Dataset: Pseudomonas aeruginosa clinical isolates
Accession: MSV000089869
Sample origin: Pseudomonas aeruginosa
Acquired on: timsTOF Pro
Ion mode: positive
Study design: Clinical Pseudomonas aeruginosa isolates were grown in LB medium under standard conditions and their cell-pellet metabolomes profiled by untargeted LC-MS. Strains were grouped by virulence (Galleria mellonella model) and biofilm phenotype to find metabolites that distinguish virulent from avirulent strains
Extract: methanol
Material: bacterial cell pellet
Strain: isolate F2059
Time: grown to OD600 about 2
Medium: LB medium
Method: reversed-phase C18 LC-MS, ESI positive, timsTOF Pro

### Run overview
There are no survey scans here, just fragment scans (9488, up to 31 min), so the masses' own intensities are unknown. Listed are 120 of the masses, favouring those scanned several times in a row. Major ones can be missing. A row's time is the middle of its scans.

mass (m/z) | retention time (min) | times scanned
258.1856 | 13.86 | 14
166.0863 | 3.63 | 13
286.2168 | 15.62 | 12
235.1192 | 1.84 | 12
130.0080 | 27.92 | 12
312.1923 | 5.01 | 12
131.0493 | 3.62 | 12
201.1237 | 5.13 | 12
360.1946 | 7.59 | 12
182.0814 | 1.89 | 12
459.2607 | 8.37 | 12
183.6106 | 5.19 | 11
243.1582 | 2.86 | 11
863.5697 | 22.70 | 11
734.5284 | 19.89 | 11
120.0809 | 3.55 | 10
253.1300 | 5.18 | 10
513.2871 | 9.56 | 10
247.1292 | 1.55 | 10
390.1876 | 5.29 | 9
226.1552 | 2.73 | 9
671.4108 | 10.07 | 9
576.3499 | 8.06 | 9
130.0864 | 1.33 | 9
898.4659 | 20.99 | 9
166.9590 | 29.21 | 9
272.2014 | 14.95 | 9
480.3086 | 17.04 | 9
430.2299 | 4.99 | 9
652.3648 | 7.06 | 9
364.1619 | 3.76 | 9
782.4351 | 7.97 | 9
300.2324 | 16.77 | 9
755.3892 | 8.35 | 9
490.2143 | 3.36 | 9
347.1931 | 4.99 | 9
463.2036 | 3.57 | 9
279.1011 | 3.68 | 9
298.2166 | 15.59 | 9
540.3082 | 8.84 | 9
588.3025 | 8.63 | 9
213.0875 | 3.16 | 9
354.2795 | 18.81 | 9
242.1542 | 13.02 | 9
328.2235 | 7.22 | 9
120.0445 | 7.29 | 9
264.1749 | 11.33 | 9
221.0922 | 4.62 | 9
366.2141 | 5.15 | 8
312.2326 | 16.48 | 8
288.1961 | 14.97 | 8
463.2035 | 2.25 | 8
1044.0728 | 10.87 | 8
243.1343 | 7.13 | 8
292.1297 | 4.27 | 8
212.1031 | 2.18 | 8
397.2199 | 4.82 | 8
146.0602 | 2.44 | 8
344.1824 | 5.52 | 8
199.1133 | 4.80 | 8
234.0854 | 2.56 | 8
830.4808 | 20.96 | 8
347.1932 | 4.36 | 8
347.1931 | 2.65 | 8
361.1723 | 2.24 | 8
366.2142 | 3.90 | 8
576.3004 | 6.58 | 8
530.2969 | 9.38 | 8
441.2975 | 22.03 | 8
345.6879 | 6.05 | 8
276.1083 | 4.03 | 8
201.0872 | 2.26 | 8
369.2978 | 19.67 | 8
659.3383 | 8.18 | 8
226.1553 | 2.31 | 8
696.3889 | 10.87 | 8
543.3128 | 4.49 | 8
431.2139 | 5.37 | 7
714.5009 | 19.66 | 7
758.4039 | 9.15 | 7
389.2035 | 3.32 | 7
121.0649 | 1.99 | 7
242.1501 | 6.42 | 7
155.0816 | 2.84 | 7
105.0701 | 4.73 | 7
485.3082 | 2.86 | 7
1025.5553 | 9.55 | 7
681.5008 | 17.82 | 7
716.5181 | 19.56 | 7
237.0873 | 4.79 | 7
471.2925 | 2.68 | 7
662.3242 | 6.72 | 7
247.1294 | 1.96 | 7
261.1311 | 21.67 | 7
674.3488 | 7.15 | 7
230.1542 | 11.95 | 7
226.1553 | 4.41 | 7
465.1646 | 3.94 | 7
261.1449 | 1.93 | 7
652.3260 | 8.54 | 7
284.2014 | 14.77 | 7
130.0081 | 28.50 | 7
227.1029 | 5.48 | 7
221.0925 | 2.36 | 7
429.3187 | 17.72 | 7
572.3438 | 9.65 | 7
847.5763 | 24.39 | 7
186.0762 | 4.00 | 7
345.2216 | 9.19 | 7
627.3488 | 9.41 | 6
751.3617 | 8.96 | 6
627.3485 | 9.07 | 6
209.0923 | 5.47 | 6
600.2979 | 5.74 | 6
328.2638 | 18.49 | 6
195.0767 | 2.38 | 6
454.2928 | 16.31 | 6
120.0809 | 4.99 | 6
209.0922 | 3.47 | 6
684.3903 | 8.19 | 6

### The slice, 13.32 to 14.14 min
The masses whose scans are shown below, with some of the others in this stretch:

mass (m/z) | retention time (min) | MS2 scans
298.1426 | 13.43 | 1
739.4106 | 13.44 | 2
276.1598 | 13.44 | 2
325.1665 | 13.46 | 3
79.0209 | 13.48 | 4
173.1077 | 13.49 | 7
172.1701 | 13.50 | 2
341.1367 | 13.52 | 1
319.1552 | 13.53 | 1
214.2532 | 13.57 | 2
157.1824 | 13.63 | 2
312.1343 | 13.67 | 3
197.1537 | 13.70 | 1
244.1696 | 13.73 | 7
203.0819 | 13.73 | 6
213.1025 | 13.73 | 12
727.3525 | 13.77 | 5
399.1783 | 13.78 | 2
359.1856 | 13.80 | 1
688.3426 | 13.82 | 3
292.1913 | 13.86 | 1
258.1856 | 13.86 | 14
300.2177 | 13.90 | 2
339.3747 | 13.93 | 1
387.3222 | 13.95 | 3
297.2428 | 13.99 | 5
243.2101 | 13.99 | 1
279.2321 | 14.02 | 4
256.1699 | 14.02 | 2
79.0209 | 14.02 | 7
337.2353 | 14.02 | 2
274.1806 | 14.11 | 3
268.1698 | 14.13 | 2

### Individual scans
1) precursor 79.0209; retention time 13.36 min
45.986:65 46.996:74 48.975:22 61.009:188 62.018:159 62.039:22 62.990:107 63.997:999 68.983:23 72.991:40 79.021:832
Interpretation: [M+H]+ of C2H6OS, probably Dimethyl sulfoxide, C[S+](C)[O-]. Confidence 0.78.
Peak formulas, by exact mass:
m/z 79.021 C2H7OS+ precursor
m/z 62.990 CH3OS+ loss of CH4
m/z 46.996 CH3S+ loss of CH4O
Candidates for C2H6OS [M+H]+, with the chance of each:
Dimethyl sulfoxide, C[S+](C)[O-]: 0.78
something else: 0.22

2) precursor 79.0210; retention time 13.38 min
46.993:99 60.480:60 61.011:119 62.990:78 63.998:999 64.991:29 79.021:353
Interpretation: [M+H]+ of C2H6OS, probably Dimethyl sulfoxide, C[S+](C)[O-]. Confidence 0.78.
Peak formulas, by exact mass:
m/z 79.021 C2H7OS+ precursor
m/z 62.990 CH3OS+ loss of CH4
m/z 61.011 C2H5S+ loss of H2O
Candidates for C2H6OS [M+H]+, with the chance of each:
Dimethyl sulfoxide, C[S+](C)[O-]: 0.78
something else: 0.22

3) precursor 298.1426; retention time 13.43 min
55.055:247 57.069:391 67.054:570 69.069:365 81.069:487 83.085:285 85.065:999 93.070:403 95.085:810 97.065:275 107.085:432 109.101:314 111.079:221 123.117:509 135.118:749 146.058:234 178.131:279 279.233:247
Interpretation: Likely formula C16H21NO3 ([M+Na]+, ion C16H21NNaO3+). Another ion of the same compound would help confirm this. Confidence 0.86.
Peak formulas, by exact mass:
m/z 146.058 C7H9NNaO+
m/z 135.118 C10H15+
m/z 123.117 C9H15+
m/z 109.101 C8H13+
m/z 107.085 C8H11+
m/z 97.065 C6H9O+
m/z 95.085 C7H11+
m/z 93.070 C7H9+
m/z 85.065 C5H9O+
m/z 83.085 C6H11+
m/z 69.069 C5H9+
m/z 67.054 C5H7+
m/z 57.069 C4H9+
m/z 55.055 C4H7+

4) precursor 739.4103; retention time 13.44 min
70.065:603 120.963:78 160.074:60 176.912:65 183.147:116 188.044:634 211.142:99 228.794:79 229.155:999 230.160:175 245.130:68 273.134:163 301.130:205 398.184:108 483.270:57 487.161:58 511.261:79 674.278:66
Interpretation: Best ion formula, uncertain: C37H55N8O8+. This scan alone may not settle the call. Confidence 0.64.
Peak formulas, by exact mass:
m/z 511.261 C21H35N8O7+
m/z 245.130 C14H17N2O2+
m/z 229.155 C11H21N2O3+
m/z 188.044 C7H4N6O+•
m/z 70.065 C4H8N+

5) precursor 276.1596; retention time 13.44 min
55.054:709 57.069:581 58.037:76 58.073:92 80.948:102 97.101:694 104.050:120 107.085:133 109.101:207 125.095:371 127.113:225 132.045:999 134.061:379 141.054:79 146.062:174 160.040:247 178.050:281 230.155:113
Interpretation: Comes out with scan 3, and together they fit one molecule, C16H21NO3, as [M+Na]+ there and [M+H]+ here. The ion is then C16H22NO3+.
Peak formulas, by exact mass:
m/z 230.155 C15H20NO+ loss of CH2O2
m/z 178.050 C9H8NO3+ loss of C7H14
m/z 160.040 C9H6NO2+
m/z 134.061 C8H8NO+
m/z 132.045 C8H6NO+
m/z 109.101 C8H13+
m/z 107.085 C8H11+
m/z 104.050 C7H6N+
m/z 97.101 C7H13+
m/z 57.069 C4H9+
m/z 55.054 C4H7+
Candidates for C16H21NO3 [M+H]+, with the chance of each:
3-Heptyl-3-hydroxy-2,4(1H,3H)-quinoline-dione, CCCCCCCC1(O)C(=O)c2ccccc2N=C1O: 0.33
2-heptyl-4-hydroxy-1-oxido-4H-quinolin-1-ium-3-one, CCCCCCCC1=[N+]([O-])c2ccccc2C(O)C1=O: 0.06
something else: 0.61

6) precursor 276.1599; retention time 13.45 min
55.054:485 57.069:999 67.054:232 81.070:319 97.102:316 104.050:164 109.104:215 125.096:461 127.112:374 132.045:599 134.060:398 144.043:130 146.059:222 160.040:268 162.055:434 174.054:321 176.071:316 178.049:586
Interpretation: Comes out with scan 3, and the two masses fit one molecule, C16H21NO3, as [M+Na]+ there and [M+H]+ here. That would make the ion C16H22NO3+.
Peak formulas, by exact mass:
m/z 178.049 C9H8NO3+ loss of C7H14
m/z 176.071 C10H10NO2+
m/z 162.055 C9H8NO2+
m/z 160.040 C9H6NO2+
m/z 134.060 C8H8NO+
m/z 132.045 C8H6NO+
m/z 127.112 C8H15O+
m/z 125.096 C8H13O+
m/z 104.050 C7H6N+
m/z 97.102 C7H13+
m/z 81.070 C6H9+
m/z 67.054 C5H7+
m/z 57.069 C4H9+
m/z 55.054 C4H7+
Candidates for C16H21NO3 [M+H]+, with the chance of each:
3-Heptyl-3-hydroxy-2,4(1H,3H)-quinoline-dione, CCCCCCCC1(O)C(=O)c2ccccc2N=C1O: 0.33
2-heptyl-4-hydroxy-1-oxido-4H-quinolin-1-ium-3-one, CCCCCCCC1=[N+]([O-])c2ccccc2C(O)C1=O: 0.06
something else: 0.61

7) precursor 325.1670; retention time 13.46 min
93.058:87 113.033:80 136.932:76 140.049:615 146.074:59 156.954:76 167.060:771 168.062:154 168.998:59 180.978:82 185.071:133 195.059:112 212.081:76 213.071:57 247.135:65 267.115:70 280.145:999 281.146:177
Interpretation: Likely formula C18H20N4O2 ([M+H]+, ion C18H21N4O2+). Confidence 0.89.
Peak formulas, by exact mass:
m/z 280.145 C17H18N3O+ loss of CH3NO
m/z 212.081 C12H10N3O+
m/z 185.071 C11H9N2O+
m/z 167.060 C11H7N2+
m/z 140.049 C10H6N+

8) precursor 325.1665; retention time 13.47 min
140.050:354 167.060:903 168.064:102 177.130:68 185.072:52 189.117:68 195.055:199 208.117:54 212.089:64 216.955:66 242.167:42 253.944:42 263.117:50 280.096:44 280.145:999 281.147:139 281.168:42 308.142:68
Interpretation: Likely formula C18H20N4O2 ([M+H]+, ion C18H21N4O2+). Confidence 0.91.
Peak formulas, by exact mass:
m/z 280.145 C17H18N3O+ loss of CH3NO
m/z 263.117 C17H15N2O+ loss of CH6N2O
m/z 195.055 C12H7N2O+
m/z 167.060 C11H7N2+
m/z 140.050 C10H6N+

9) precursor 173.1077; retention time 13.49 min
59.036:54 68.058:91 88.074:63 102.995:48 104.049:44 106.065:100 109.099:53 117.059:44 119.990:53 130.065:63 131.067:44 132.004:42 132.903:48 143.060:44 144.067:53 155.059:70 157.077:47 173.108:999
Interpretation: Best ion formula, uncertain: C11H13N2+.

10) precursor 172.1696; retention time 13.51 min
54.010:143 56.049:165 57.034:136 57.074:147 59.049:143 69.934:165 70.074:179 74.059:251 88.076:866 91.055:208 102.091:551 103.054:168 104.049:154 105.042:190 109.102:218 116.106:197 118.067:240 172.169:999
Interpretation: Likely formula C10H21NO ([M+H]+, ion C10H22NO+). Confidence 0.82.
Peak formulas, by exact mass:
m/z 172.169 C10H22NO+ precursor
m/z 116.106 C6H14NO+ loss of C4H8
m/z 109.102 C8H13+
m/z 102.091 C5H12NO+ loss of C5H10
m/z 88.076 C4H10NO+ loss of C6H12
m/z 74.059 C3H8NO+ loss of C7H14
m/z 59.049 C3H7O+
m/z 57.034 C3H5O+
m/z 56.049 C3H6N+
Candidates for C10H21NO [M+H]+, with the chance of each:
Decanamide, CCCCCCCCCC(N)=O: 0.21
something else: 0.79

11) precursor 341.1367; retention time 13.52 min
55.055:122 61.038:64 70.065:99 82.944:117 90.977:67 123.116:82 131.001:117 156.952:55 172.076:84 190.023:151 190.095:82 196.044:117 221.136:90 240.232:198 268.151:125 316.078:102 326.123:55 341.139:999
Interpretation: Small ions: 70.065 C4H8N+, 55.055 C4H7+. Formula: undetermined. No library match.

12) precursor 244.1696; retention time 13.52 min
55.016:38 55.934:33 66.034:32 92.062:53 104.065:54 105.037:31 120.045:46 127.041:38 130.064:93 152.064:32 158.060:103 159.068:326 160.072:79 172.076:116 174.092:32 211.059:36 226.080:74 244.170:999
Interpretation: Likely formula C16H21NO ([M+H]+, ion C16H22NO+). Confidence 0.97. Class: Quinolines and derivatives.
Peak formulas, by exact mass:
m/z 244.170 C16H22NO+ precursor
m/z 174.092 C11H12NO+ loss of C5H10
m/z 172.076 C11H10NO+ loss of C5H12
m/z 159.068 C10H9NO+•
m/z 158.060 C10H8NO+ loss of C6H14
m/z 120.045 C7H6NO+
m/z 92.062 C7H8+•
m/z 66.034 C4H4N+
Candidates for C16H21NO [M+H]+, with the chance of each:
HHQ, CCCCCCCc1cc(=O)c2ccccc2[nH]1: 0.22
2-(5-methylhexyl)-1H-quinolin-4-one, CC(C)CCCCc1cc(=O)c2ccccc2[nH]1: 0.05
something else: 0.73

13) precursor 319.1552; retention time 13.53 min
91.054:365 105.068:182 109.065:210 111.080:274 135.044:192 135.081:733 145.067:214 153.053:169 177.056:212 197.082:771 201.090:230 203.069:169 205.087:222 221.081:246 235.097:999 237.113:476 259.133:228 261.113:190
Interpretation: Losses from the precursor: C2H4O2 to 259.133. Small ions: 135.081 C9H11O+, 109.065 C7H9O+, 91.054 C7H7+. Candidate ion formulas, none certain: C18H23O5+ 0.27. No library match.

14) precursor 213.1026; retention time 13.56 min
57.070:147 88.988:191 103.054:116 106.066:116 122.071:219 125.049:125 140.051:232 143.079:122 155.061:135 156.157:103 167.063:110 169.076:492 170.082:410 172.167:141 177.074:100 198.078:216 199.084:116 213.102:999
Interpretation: [M+H]+ of C13H12N2O; best candidate, uncertain: Harmine, COc1ccc2c(c1)[nH]c1c(C)nccc12.

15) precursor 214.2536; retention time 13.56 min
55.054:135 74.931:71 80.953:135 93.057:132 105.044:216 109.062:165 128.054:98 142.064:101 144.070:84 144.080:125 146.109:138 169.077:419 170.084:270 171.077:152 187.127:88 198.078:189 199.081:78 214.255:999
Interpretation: Formula: undetermined. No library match.

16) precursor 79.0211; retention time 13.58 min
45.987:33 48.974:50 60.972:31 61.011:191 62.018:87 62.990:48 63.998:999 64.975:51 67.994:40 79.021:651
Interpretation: [M+H]+ of C2H6OS, probably Dimethyl sulfoxide, C[S+](C)[O-]. Confidence 0.78.
Peak formulas, by exact mass:
m/z 79.021 C2H7OS+ precursor
m/z 62.990 CH3OS+ loss of CH4
m/z 61.011 C2H5S+ loss of H2O
m/z 48.974 HOS+ loss of C2H6
Candidates for C2H6OS [M+H]+, with the chance of each:
Dimethyl sulfoxide, C[S+](C)[O-]: 0.78
something else: 0.22

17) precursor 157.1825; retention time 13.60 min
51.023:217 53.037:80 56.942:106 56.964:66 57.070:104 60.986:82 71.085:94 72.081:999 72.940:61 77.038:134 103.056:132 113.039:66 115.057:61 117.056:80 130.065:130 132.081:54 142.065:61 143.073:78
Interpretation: Formula: undetermined. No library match.

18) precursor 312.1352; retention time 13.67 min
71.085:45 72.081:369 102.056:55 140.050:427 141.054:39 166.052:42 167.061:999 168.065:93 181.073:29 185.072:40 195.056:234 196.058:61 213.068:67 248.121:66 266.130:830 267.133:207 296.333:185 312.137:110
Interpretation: [M+H]+ of C17H17N3O3; best candidate, uncertain: CC(C)C(NC(=O)c1cc2c(cn1)[nH]c1ccccc12)C(=O)O. Confidence 0.53.
Peak formulas, by exact mass:
m/z 312.137 C17H18N3O3+ precursor
m/z 266.130 C16H16N3O+ loss of CH2O2
m/z 195.056 C12H7N2O+
m/z 167.061 C11H7N2+
m/z 140.050 C10H6N+
m/z 72.081 C4H10N+
Candidates for C17H17N3O3 [M+H]+, with the chance of each:
CC(C)C(NC(=O)c1cc2c(cn1)[nH]c1ccccc12)C(=O)O: 0.53
something else: 0.47

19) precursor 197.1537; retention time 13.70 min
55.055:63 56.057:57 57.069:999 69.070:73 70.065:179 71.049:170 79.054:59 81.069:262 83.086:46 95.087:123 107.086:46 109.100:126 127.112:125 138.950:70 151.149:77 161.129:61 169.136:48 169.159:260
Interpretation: Losses from the precursor: CO to 169.159. Small ions: 151.149 C11H19+, 81.069 C6H9+, 79.054 C6H7+, 71.049 C4H7O+, 69.070 C5H9+, 57.069 C4H9+, 55.055 C4H7+. Formula: undetermined. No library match.

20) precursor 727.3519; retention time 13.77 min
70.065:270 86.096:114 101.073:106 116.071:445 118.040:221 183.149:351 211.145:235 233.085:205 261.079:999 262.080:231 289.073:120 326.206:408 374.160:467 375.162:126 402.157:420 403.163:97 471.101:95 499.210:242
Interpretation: Small ions: 118.040 C6H4N3+, 86.096 C5H12N+, 70.065 C4H8N+. Formula: undetermined. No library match.

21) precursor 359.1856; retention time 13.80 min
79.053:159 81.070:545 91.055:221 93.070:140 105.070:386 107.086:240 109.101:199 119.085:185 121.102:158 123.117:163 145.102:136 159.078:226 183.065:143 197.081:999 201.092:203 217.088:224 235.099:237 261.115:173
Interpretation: Likely formula C21H26O5 ([M+H]+, ion C21H27O5+). Confidence 0.84.
Peak formulas, by exact mass:
m/z 201.092 C13H13O2+
m/z 197.081 C10H13O4+
m/z 183.065 C9H11O4+
m/z 145.102 C11H13+
m/z 123.117 C9H15+
m/z 121.102 C9H13+
m/z 119.085 C9H11+
m/z 109.101 C8H13+
m/z 107.086 C8H11+
m/z 105.070 C8H9+
m/z 93.070 C7H9+
m/z 91.055 C7H7+
m/z 81.070 C6H9+
m/z 79.053 C6H7+
Candidates for C21H26O5 [M+H]+, with the chance of each:
COC1=C(OC)C(=O)C(CCCCC#CCCCC#CCO)=C(C)C1=O: 0.44
COC1=C(OC)C(=O)C(CCCCCCc2ccc(O)cc2)=C(C)C1=O: 0.06
something else: 0.50

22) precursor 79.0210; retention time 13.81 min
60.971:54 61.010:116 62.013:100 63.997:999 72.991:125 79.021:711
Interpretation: [M+H]+ of C2H6OS, probably Dimethyl sulfoxide, C[S+](C)[O-]. This scan alone may not settle the call. Confidence 0.73.
Peak formulas, by exact mass:
m/z 79.021 C2H7OS+ precursor
m/z 61.010 C2H5S+ loss of H2O
Candidates for C2H6OS [M+H]+, with the chance of each:
Dimethyl sulfoxide, C[S+](C)[O-]: 0.73
something else: 0.27

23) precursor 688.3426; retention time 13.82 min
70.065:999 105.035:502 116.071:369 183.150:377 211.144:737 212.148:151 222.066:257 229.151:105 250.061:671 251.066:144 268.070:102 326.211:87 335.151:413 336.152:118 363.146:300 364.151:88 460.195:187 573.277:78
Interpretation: Small ions: 116.071 C5H10NO2+, 70.065 C4H8N+. Formula: undetermined. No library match.

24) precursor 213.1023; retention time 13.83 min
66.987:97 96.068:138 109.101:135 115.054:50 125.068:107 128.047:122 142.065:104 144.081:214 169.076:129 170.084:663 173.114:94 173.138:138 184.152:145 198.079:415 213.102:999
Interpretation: Likely formula C13H12N2O ([M+H]+, ion C13H13N2O+). Confidence 0.93.
Peak formulas, by exact mass:
m/z 213.102 C13H13N2O+ precursor
m/z 198.079 C12H10N2O+•
m/z 170.084 C11H10N2+•
m/z 169.076 C11H9N2+ loss of C2H4O
m/z 144.081 C10H10N+ loss of C3H3NO
m/z 142.065 C10H8N+ loss of C3H5NO
m/z 115.054 C9H7+ loss of C4H6N2O
Candidates for C13H12N2O [M+H]+, with the chance of each:
Harmine, COc1ccc2c(c1)[nH]c1c(C)nccc12: 0.29
6-Methoxyharman, COc1ccc2[nH]c3c(C)nccc3c2c1: 0.11
7-methoxy-4-methyl-5H-pyrido[3,2-b]indole, COc1ccc2c(c1)[nH]c1c(C)ccnc12: 0.03
something else: 0.57

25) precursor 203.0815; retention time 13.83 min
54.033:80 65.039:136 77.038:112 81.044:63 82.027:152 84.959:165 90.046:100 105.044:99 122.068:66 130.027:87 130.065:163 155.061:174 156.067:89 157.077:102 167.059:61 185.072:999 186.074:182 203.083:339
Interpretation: [M+H]+ of C11H10N2O2; best candidate, uncertain: Vasicinone, O=c1c2ccccc2nc2n1CCC2O.

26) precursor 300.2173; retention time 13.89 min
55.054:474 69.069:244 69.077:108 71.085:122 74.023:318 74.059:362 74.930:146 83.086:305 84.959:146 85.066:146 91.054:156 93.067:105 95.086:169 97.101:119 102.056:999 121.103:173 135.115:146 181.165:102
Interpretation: Likely 3-hydroxy-C12 homoserine lactone, CCCCCCCCCC(O)CC(=O)NC1CCOC1=O or a close isomer (C16H29NO4, [M+H]+). Confidence 0.75. Class: Carboxylic acids and derivatives.
Peak formulas, by exact mass:
m/z 102.056 C4H8NO2+
m/z 97.101 C7H13+
m/z 95.086 C7H11+
m/z 91.054 C7H7+
m/z 83.086 C6H11+
m/z 74.059 C3H8NO+
m/z 74.023 C2H4NO2+
m/z 71.085 C5H11+
m/z 55.054 C4H7+
Candidates for C16H29NO4 [M+H]+, with the chance of each:
3-hydroxy-C12 homoserine lactone, CCCCCCCCCC(O)CC(=O)NC1CCOC1=O: 0.43
something else: 0.57

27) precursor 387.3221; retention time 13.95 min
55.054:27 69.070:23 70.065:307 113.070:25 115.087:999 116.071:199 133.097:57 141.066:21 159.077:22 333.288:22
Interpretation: Tentative: 3-hydroxyhexadecanoyl ornithine (C21H42N2O4, [M+H]+), CCCCCCCCCCCCCC(O)CC(=O)NC(CCCN)C(=O)O, or a close isomer. Chain isomers are possible.
Peak formulas, by exact mass:
m/z 159.077 C6H11N2O3+
m/z 133.097 C5H13N2O2+
m/z 116.071 C5H10NO2+
m/z 115.087 C5H11N2O+
m/z 70.065 C4H8N+
m/z 69.070 C5H9+

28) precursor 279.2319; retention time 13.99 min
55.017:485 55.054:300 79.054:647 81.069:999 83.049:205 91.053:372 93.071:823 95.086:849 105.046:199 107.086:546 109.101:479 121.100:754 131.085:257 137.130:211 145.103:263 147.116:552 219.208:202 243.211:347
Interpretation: Ion formula C18H31O2+; adduct and structure open. Confidence 1.00. Class: Fatty Acyls.
Peak formulas, by exact mass:
m/z 243.211 C18H27+ loss of 2 H2O
m/z 131.085 C10H11+
m/z 121.100 C9H13+
m/z 109.101 C8H13+
m/z 107.086 C8H11+
m/z 95.086 C7H11+
m/z 93.071 C7H9+
m/z 91.053 C7H7+
m/z 83.049 C5H7O+
m/z 81.069 C6H9+
m/z 79.054 C6H7+
m/z 55.054 C4H7+
m/z 55.017 C3H3O+

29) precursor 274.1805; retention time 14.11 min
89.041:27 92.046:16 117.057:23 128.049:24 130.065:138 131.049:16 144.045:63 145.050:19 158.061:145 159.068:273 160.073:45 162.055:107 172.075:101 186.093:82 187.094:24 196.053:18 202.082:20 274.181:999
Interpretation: Likely formula C17H23NO2 ([M+H]+, ion C17H24NO2+). Confidence 0.96. Class: Quinolines and derivatives.
Peak formulas, by exact mass:
m/z 274.181 C17H24NO2+ precursor
m/z 162.055 C9H8NO2+
m/z 159.068 C10H9NO+•
m/z 158.061 C10H8NO+
m/z 144.045 C9H6NO+
m/z 131.049 C9H7O+
m/z 130.065 C9H8N+
m/z 128.049 C9H6N+
Candidates for C17H23NO2 [M+H]+, with the chance of each:
2-n-octyl-4-hydroxyquinoline N-oxide, CCCCCCCCc1cc(O)c2ccccc2[n+]1[O-]: 0.23
2-heptyl-1-methoxy-4(1H)-quinolinone, CCCCCCCc1cc(=O)c2ccccc2n1OC: 0.03
something else: 0.74

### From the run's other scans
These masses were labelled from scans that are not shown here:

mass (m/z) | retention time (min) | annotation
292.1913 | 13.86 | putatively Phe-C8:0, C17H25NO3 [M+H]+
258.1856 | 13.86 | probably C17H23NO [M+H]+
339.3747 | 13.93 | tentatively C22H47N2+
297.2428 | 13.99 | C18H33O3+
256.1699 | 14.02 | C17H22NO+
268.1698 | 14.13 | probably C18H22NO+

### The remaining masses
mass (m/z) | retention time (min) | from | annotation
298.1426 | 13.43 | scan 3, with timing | probably [M+Na]+ of the molecule that gives 276.1598 (C16H21NO3)
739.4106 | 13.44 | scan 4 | tentatively C37H55N8O8+
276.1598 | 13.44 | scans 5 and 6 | probably C16H21NO3 [M+H]+
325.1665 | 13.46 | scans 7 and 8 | probably C18H20N4O2 [M+H]+
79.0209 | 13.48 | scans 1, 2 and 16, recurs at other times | likely Dimethyl sulfoxide, C2H6OS [M+H]+, usually a lab contaminant (perhaps background, or a peak's tail)
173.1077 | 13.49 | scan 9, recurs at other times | tentatively C11H13N2+ (perhaps background, or a peak's tail)
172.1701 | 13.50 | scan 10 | probably C10H21NO [M+H]+
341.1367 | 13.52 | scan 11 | unknown
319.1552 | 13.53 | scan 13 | unknown
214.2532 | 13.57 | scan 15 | unknown
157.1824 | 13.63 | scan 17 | unknown
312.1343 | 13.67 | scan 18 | tentatively CC(C)C(NC(=O)c1cc2c(cn1)[nH]c1ccccc12)C(=O)O, C17H17N3O3 [M+H]+
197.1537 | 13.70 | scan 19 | unknown
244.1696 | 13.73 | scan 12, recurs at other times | probably C16H21NO [M+H]+ (perhaps background, or a peak's tail)
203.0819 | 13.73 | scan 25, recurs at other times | tentatively Vasicinone, C11H10N2O2 [M+H]+ (perhaps background, or a peak's tail)
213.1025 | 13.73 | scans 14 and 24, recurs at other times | tentatively Harmine, C13H12N2O [M+H]+ (perhaps background, or a peak's tail)
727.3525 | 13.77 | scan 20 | unknown
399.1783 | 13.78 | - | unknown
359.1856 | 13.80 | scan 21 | probably C21H26O5 [M+H]+
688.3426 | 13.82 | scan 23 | unknown
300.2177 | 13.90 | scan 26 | likely 3-hydroxy-C12 homoserine lactone or an isomer, C16H29NO4 [M+H]+
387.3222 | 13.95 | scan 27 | tentatively 3-hydroxyhexadecanoyl ornithine or an isomer, C21H42N2O4 [M+H]+
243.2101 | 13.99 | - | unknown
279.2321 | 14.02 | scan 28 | C18H31O2+
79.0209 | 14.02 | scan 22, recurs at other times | likely Dimethyl sulfoxide, C2H6OS [M+H]+, usually a lab contaminant (perhaps background, or a peak's tail)
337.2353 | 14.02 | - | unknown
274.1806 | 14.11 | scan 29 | probably C17H23NO2 [M+H]+

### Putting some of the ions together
- At 13.44 min, 2 masses probably come from one molecule, C16H21NO3: 276.1598 [M+H]+ and 298.1426 [M+Na]+.